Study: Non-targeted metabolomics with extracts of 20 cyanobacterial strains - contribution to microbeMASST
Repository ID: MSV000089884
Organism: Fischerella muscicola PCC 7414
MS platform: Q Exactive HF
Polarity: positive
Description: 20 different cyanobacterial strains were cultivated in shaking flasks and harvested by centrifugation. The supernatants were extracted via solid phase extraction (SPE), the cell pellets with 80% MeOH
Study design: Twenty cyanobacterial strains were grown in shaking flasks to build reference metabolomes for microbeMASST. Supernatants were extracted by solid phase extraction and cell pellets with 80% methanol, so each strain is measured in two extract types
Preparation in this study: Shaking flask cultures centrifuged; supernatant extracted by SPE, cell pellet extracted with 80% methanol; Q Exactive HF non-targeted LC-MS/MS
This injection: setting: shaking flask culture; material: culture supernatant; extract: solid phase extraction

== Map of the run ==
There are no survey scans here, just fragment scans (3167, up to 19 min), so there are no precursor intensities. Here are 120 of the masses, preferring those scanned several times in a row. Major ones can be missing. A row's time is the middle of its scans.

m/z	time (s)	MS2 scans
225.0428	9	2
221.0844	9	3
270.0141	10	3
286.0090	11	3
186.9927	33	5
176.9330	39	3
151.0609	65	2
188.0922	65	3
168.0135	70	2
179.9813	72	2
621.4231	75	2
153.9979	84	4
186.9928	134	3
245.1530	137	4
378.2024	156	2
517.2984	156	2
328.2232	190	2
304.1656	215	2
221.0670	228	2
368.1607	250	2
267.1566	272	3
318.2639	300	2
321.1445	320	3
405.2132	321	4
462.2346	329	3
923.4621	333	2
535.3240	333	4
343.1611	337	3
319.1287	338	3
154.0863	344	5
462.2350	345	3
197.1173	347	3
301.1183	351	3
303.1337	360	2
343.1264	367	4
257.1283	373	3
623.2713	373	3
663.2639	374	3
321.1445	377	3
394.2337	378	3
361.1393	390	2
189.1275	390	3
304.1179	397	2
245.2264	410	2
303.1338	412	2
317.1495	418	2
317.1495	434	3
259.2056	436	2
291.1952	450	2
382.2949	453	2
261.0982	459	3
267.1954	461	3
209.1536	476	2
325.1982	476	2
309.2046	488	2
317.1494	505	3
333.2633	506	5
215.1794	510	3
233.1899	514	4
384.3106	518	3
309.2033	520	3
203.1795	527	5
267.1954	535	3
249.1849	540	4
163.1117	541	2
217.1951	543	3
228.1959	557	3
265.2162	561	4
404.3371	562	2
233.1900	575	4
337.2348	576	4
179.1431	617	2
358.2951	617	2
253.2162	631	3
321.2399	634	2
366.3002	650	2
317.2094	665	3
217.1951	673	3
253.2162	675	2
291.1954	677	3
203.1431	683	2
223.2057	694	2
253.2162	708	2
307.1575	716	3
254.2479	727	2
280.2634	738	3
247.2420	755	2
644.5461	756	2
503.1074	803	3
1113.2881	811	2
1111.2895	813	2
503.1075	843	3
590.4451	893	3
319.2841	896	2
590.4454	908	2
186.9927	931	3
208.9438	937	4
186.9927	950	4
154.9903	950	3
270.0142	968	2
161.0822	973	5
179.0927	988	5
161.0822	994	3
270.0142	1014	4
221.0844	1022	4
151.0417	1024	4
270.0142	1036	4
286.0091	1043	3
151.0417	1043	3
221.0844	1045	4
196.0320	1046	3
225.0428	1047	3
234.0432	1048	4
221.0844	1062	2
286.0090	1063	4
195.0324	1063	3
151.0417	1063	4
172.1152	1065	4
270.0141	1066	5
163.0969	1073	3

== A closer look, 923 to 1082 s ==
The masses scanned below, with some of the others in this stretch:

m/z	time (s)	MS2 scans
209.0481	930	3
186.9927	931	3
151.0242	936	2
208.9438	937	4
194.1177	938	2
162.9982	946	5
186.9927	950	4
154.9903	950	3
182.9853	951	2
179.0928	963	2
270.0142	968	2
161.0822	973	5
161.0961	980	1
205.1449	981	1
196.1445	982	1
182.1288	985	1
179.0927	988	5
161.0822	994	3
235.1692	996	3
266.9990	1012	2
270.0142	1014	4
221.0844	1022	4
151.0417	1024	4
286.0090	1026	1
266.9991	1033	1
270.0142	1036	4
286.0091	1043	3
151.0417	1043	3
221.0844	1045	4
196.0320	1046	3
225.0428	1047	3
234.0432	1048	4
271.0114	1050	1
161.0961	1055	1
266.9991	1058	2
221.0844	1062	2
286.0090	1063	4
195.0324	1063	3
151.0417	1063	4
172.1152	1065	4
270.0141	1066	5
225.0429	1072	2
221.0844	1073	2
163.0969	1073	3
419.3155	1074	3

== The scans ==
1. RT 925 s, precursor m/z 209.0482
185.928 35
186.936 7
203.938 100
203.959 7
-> Reads as inorganic or metal-containing ion. A better scan would help confirm this. Estimated probability 0.78.

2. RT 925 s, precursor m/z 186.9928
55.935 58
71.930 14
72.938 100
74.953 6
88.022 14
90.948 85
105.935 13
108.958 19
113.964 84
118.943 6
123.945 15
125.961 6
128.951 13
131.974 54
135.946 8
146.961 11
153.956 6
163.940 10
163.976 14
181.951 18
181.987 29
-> Reads as inorganic or metal-containing ion. Estimated probability 0.80.

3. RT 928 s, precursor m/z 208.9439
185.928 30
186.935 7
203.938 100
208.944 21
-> Reads as inorganic or metal-containing ion. Estimated probability 0.80.

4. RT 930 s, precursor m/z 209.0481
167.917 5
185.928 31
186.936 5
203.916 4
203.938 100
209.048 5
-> Reads as inorganic or metal-containing ion. Estimated probability 0.80.

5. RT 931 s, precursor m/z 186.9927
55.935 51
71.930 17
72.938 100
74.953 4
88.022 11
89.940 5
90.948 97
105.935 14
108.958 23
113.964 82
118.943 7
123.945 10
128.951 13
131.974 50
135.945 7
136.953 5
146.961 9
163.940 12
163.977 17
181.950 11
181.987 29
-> Reads as inorganic or metal-containing ion. Estimated probability 0.80.

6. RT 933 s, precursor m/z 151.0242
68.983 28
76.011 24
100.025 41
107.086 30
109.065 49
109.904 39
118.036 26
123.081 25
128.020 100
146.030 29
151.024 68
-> Not annotated.

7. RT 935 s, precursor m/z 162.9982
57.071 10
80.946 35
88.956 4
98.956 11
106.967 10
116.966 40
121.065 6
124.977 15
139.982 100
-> Reads as inorganic or metal-containing ion. Estimated probability 0.80.

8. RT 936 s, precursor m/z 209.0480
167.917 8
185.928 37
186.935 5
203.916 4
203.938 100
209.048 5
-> Reads as inorganic or metal-containing ion. Estimated probability 0.80.

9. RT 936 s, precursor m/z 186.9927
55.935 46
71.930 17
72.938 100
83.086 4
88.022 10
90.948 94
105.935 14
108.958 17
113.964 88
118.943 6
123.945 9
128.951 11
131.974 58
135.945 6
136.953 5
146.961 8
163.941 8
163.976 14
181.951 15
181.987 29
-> Reads as inorganic or metal-containing ion. Estimated probability 0.80.

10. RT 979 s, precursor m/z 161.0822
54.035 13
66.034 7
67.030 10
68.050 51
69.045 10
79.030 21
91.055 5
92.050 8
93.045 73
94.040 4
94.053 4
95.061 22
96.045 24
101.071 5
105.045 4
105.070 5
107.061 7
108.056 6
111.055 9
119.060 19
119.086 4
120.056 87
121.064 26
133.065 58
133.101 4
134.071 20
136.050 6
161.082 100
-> Composition C8H9N4+; not identified further. Estimated probability 1.00.
Annotated peaks: 54.035 = C3H4N+; 66.034 = C4H4N+ (loss of C4H5N3); 67.030 = C3H3N2+ (loss of C5H6N2); 68.050 = C4H6N+ (loss of C4H3N3); 69.045 = C3H5N2+ (loss of C5H4N2); 79.030 = C4H3N2+ (loss of C4H6N2); 92.050 = C6H6N+ (loss of C2H3N3); 93.045 = C5H5N2+ (loss of C3H4N2); 94.040 = C4H4N3+ (loss of C4H5N); 95.061 = C5H7N2+ (loss of C3H2N2); 105.045 = C6H5N2+ (loss of C2H4N2); 107.061 = C6H7N2+ (loss of C2H2N2); 108.056 = C5H6N3+ (loss of C3H3N); 119.060 = C7H7N2+ (loss of CH2N2); 120.056 = C6H6N3+ (loss of C2H3N); 121.064 = C6H7N3+•; 134.071 = C7H8N3+ (loss of HCN); 161.082 = C8H9N4+ precursor

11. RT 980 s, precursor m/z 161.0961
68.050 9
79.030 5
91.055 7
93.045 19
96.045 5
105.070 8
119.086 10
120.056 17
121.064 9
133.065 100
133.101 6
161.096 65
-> Composition C11H13O+; not identified further. Estimated probability 1.00.
Possible structures for C11H14O2 [M+H-H2O]+ (probability): 3-(4-ethylphenyl)propanoic Acid, CCc1ccc(CCC(=O)O)cc1 12%; Ethyl 3-phenylpropionate, CCOC(=O)CCc1ccccc1 6%; none of these 82%
Annotated peaks: 91.055 = C7H7+ (loss of C4H6O); 105.070 = C8H9+ (loss of C3H4O); 119.086 = C9H11+ (loss of C2H2O); 133.065 = C9H9O+ (loss of C2H4); 133.101 = C10H13+ (loss of CO); 161.096 = C11H13O+ precursor

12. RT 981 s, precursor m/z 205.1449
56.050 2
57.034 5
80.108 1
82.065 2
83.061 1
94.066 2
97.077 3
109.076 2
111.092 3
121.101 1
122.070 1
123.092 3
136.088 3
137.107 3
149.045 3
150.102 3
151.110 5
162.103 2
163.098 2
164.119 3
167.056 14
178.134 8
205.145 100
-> Losses from the precursor: HCN to 178.134, C3H6 to 163.098. Low-mass fragments fit 164.119 C9H14N3+, 162.103 C9H12N3+, 137.107 C8H13N2+, 136.088 C7H10N3+, 123.092 C7H11N2+, 111.092 C6H11N2+, 109.076 C6H9N2+, 97.077 C5H9N2+, 94.066 C6H8N+, 83.061 C4H7N2+, 82.065 C5H8N+, 57.034 C3H5O+.

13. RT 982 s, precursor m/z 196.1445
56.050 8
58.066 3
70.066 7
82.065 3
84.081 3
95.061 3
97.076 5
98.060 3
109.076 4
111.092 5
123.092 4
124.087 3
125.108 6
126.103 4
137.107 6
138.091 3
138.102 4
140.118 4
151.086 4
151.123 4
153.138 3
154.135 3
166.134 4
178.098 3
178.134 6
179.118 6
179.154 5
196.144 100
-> Composition C10H18N3O+; not identified further. Estimated probability 0.90.
Annotated peaks: 56.050 = C3H6N+; 58.066 = C3H8N+; 70.066 = C4H8N+; 82.065 = C5H8N+; 84.081 = C5H10N+; 95.061 = C5H7N2+; 97.076 = C5H9N2+ (loss of C5H9NO); 98.060 = C5H8NO+ (loss of C5H10N2); 109.076 = C6H9N2+ (loss of C4H9NO); 111.092 = C6H11N2+ (loss of C4H7NO); 123.092 = C7H11N2+ (loss of C3H7NO); 124.087 = C6H10N3+ (loss of C4H8O); 125.108 = C7H13N2+ (loss of C3H5NO); 126.103 = C6H12N3+ (loss of C4H6O); 137.107 = C8H13N2+ (loss of C2H5NO); 138.091 = C8H12NO+ (loss of C2H6N2); 138.102 = C7H12N3+ (loss of C3H6O); 140.118 = C7H14N3+ (loss of C3H4O); 151.086 = C8H11N2O+ (loss of C2H7N); 151.123 = C9H15N2+ (loss of CH3NO); 153.138 = C9H17N2+ (loss of HNCO); 154.135 = C8H16N3+ (loss of C2H2O); 166.134 = C9H16N3+ (loss of CH2O); 178.134 = C10H16N3+ (loss of H2O); 179.118 = C10H15N2O+ (loss of NH3); 196.144 = C10H18N3O+ precursor

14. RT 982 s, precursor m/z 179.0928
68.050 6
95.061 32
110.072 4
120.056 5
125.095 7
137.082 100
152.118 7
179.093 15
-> Composition C8H11N4O+; not identified further. Estimated probability 0.97.
Annotated peaks: 68.050 = C4H6N+; 95.061 = C5H7N2+ (loss of C3H4N2O); 110.072 = C5H8N3+ (loss of C3H3NO); 120.056 = C6H6N3+ (loss of C2H5NO); 137.082 = C6H9N4+ (loss of C2H2O); 179.093 = C8H11N4O+ precursor

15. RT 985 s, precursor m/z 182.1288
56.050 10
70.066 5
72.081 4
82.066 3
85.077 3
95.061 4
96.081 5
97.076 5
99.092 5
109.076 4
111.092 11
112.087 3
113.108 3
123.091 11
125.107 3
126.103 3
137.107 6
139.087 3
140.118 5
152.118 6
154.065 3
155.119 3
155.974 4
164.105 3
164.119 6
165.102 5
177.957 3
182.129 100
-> Composition C9H16N3O+; not identified further. Estimated probability 0.98.
Annotated peaks: 56.050 = C3H6N+; 70.066 = C4H8N+; 72.081 = C4H10N+; 82.066 = C5H8N+; 85.077 = C4H9N2+ (loss of C5H7NO); 95.061 = C5H7N2+ (loss of C4H9NO); 96.081 = C6H10N+ (loss of C3H6N2O); 97.076 = C5H9N2+ (loss of C4H7NO); 99.092 = C5H11N2+ (loss of C4H5NO); 109.076 = C6H9N2+ (loss of C3H7NO); 111.092 = C6H11N2+ (loss of C3H5NO); 112.087 = C5H10N3+ (loss of C4H6O); 113.108 = C6H13N2+ (loss of C3H3NO); 123.091 = C7H11N2+ (loss of C2H5NO); 125.107 = C7H13N2+ (loss of C2H3NO); 126.103 = C6H12N3+ (loss of C3H4O); 137.107 = C8H13N2+ (loss of CH3NO); 139.087 = C7H11N2O+ (loss of C2H5N); 140.118 = C7H14N3+ (loss of C2H2O); 152.118 = C8H14N3+ (loss of CH2O); 155.119 = C8H15N2O+ (loss of HCN); 164.119 = C9H14N3+ (loss of H2O); 165.102 = C9H13N2O+ (loss of NH3); 182.129 = C9H16N3O+ precursor

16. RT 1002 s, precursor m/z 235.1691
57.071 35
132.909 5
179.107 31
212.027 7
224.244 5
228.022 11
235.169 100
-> Ion C15H23O2+, likely [M+H]+ of C15H22O2; structure open. Estimated probability 0.95.
Possible structures for C15H22O2 [M+H]+ (probability): 3,5-Ditert-butyl-4-hydroxybenzaldehyde, CC(C)(C)c1cc(C=O)cc(C(C)(C)C)c1O 48%; 3,5-Di-tert-butylsalicylaldehyde, CC(C)(C)c1cc(C=O)c(O)c(C(C)(C)C)c1 6%; none of these 46%
Annotated peaks: 57.071 = C4H9+; 179.107 = C11H15O2+ (loss of C4H8); 235.169 = C15H23O2+ precursor

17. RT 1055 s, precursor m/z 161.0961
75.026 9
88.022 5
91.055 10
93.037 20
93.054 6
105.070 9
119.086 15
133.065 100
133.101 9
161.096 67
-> Composition C11H13O+; not identified further. Estimated probability 1.00.
Annotated peaks: 91.055 = C7H7+ (loss of C4H6O); 105.070 = C8H9+ (loss of C3H4O); 119.086 = C9H11+ (loss of C2H2O); 133.065 = C9H9O+ (loss of C2H4); 133.101 = C10H13+ (loss of CO); 161.096 = C11H13O+ precursor

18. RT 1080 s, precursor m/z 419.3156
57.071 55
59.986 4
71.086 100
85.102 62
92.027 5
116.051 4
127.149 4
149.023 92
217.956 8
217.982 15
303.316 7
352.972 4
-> Tentative formulas, best first: C26H43O4+, score 0.89. Top candidate: [M+H]+ of C26H42O4. Under C26H43O4+: assigned product ions: 149.023 C8H5O3+, 127.149 C9H19+, 85.102 C6H13+, 71.086 C5H11+, 57.071 C4H9+.

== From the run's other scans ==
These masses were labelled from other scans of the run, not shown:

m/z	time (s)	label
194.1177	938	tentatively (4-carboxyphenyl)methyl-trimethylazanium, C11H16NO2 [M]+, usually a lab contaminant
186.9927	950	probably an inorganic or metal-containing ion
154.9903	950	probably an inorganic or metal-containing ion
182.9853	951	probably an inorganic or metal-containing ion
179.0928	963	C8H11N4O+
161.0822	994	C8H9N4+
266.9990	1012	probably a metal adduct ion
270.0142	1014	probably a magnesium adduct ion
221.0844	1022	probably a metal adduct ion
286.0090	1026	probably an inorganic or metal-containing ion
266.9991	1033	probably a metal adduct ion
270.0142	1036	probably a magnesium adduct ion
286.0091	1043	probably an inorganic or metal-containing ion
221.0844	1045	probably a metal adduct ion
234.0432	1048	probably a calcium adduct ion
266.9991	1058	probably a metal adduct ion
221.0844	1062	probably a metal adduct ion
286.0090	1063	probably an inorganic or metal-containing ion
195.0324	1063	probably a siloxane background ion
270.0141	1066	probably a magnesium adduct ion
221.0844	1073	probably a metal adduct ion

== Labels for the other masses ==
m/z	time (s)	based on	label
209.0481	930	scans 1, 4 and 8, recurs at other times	probably an inorganic or metal-containing ion (perhaps background, or a peak's tail)
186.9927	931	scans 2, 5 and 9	probably an inorganic or metal-containing ion
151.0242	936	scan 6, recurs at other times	unlabelled (perhaps background, or a peak's tail)
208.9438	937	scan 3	probably an inorganic or metal-containing ion
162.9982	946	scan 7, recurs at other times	probably an inorganic or metal-containing ion (perhaps background, or a peak's tail)
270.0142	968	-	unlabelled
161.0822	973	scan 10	C8H9N4+
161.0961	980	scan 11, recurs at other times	C11H13O+ (perhaps background, or a peak's tail)
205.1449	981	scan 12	unlabelled
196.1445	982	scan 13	C10H18N3O+
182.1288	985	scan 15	C9H16N3O+
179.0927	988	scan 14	C8H11N4O+
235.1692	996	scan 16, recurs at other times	probably C15H22O2 [M+H]+ (perhaps background, or a peak's tail)
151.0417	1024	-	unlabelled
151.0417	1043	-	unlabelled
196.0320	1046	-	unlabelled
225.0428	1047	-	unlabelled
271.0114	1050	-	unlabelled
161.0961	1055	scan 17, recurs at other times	C11H13O+ (perhaps background, or a peak's tail)
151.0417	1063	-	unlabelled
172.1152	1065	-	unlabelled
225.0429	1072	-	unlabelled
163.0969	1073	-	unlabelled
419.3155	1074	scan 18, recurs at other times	unlabelled (perhaps background, or a peak's tail)